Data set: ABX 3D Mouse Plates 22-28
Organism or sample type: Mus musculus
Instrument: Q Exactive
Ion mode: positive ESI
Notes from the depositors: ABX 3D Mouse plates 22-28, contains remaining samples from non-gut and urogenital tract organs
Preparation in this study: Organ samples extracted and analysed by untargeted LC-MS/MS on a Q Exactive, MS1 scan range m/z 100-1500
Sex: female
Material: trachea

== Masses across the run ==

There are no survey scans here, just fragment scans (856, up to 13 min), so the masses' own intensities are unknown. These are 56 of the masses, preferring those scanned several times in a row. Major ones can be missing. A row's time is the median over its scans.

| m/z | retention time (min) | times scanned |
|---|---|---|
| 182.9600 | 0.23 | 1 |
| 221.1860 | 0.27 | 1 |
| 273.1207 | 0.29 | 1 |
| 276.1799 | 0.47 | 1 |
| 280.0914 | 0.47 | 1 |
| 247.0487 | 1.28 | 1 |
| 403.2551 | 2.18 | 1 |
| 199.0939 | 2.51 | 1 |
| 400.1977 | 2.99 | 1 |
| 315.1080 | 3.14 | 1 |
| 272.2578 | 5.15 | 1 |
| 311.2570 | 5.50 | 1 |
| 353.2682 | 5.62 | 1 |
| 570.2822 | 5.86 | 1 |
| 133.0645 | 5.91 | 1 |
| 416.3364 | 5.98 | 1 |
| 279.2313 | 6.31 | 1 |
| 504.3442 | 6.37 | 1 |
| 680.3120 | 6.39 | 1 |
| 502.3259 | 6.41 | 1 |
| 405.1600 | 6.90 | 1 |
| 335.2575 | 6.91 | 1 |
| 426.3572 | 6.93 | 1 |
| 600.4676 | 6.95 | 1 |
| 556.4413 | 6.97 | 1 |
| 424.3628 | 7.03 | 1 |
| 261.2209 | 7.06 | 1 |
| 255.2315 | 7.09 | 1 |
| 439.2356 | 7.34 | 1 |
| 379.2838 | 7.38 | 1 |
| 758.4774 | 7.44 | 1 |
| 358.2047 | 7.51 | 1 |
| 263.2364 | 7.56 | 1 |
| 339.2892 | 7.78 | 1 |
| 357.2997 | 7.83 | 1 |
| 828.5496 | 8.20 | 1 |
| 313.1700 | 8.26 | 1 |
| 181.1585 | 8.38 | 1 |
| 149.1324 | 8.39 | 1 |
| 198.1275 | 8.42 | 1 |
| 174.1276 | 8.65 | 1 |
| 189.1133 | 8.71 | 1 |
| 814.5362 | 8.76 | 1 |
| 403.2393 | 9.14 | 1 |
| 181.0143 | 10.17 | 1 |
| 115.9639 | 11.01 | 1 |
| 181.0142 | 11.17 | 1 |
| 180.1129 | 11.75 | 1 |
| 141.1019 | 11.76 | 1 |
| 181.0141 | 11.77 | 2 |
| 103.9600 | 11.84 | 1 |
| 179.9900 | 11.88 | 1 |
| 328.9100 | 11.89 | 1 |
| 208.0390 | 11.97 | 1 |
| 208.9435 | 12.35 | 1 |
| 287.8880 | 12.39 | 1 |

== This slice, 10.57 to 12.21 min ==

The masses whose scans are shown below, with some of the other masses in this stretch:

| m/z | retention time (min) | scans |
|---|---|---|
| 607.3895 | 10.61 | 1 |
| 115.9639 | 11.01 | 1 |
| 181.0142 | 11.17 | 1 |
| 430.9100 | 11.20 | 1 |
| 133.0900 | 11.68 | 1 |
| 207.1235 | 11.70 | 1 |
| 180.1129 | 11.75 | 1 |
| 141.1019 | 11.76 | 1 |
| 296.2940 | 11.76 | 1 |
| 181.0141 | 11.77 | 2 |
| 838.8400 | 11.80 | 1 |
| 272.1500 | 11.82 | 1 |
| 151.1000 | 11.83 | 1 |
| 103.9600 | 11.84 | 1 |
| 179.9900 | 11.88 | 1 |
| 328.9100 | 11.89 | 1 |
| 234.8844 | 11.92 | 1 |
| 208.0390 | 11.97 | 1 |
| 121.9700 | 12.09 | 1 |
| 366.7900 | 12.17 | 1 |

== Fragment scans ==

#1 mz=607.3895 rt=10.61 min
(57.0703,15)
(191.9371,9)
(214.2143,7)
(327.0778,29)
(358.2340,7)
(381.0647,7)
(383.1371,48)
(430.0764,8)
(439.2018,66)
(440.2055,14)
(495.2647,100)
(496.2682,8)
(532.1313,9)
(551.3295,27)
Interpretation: C38H56O4P+; most likely C38H55O4P as [M+H]+. No structure assigned. A better scan would help confirm this.
Annotated peaks: 57.0703 C4H9+; 327.0778 C18H16O4P+; 439.2018 C26H32O4P+; 495.2647 C30H40O4P+; 551.3295 C34H48O4P+ (C4H8 lost)
Structure candidates for C38H55O4P [M+H]+, most likely first: CC(C)(C)c1ccc(OP(=O)(Oc2ccc(C(C)(C)C)cc2C(C)(C)C)Oc2ccc(C(C)(C)C)cc2C(C)(C)C)cc1 (in silico) (13%); (2-tert-butylphenyl) bis(2,4-ditert-butylphenyl) phosphate, CC(C)(C)c1ccc(OP(=O)(Oc2ccccc2C(C)(C)C)Oc2ccc(C(C)(C)C)cc2C(C)(C)C)c(C(C)(C)C)c1 (3%); not listed (84%)

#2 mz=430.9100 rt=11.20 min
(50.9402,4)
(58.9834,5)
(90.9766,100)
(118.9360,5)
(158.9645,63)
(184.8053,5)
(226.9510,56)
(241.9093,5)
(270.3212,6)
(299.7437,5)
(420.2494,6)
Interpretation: Reads as salt cluster ion.

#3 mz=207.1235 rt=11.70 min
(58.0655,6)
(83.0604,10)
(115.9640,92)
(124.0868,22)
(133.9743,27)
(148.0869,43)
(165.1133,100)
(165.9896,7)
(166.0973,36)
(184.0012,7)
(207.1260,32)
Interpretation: Ion formula C10H15N4O+; adduct and structure open.
Annotated peaks: 58.0655 C3H8N+; 83.0604 C4H7N2+; 124.0868 C6H10N3+ (C4H5NO lost); 148.0869 C8H10N3+ (C2H5NO lost); 165.1133 C8H13N4+ (C2H2O lost); 166.0973 C8H12N3O+ (C2H3N lost); 207.1260 C10H15N4O+ (precursor)

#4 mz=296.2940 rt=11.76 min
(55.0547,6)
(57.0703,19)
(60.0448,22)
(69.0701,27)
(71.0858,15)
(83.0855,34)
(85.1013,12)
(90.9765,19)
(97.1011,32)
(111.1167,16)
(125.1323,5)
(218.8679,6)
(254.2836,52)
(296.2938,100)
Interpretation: Ion formula C19H38NO+; adduct and structure open.
Annotated peaks: 55.0547 C4H7+; 57.0703 C4H9+; 60.0448 C2H6NO+; 69.0701 C5H9+; 71.0858 C5H11+; 83.0855 C6H11+; 85.1013 C6H13+; 97.1011 C7H13+; 111.1167 C8H15+; 125.1323 C9H17+; 254.2836 C17H36N+ (C2H2O lost); 296.2938 C19H38NO+ (precursor)

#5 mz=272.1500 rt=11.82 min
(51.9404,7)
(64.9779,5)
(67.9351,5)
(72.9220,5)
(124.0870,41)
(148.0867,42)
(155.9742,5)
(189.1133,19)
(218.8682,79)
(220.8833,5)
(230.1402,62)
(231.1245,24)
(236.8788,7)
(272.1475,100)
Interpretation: Neutral losses: C2H2O to 230.1402. Fragments with one fitting formula: 148.0867 C8H10N3+, 124.0870 C6H10N3+. Formula: undetermined. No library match.

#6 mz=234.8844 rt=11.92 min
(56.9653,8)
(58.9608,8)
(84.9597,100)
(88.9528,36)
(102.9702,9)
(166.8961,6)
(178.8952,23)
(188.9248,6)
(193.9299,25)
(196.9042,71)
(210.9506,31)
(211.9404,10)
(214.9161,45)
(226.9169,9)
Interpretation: Reads as inorganic or metal-containing ion.

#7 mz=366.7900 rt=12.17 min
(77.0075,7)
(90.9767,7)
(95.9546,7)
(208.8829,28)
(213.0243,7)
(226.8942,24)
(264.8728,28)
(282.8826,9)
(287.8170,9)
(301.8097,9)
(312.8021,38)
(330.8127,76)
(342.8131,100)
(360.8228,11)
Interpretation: Reads as inorganic or metal-containing ion.

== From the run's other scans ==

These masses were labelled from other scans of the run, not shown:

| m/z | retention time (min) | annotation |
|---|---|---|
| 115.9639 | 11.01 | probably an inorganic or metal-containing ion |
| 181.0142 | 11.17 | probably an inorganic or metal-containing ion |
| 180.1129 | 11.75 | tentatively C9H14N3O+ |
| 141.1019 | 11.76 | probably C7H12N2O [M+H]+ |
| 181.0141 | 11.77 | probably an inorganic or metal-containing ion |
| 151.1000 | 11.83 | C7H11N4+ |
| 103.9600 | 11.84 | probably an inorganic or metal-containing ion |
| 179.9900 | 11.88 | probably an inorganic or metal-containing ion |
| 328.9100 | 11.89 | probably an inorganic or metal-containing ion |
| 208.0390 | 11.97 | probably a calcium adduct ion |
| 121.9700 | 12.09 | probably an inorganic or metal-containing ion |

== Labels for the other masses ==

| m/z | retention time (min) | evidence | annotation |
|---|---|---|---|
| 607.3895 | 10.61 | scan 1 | probably C38H55O4P [M+H]+ |
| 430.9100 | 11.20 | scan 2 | probably a salt cluster ion |
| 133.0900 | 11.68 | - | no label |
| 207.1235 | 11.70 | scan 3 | C10H15N4O+ |
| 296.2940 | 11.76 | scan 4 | C19H38NO+ |
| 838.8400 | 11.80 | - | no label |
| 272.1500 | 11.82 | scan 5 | no label |
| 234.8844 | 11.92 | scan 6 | probably an inorganic or metal-containing ion |
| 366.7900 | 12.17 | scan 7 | probably an inorganic or metal-containing ion |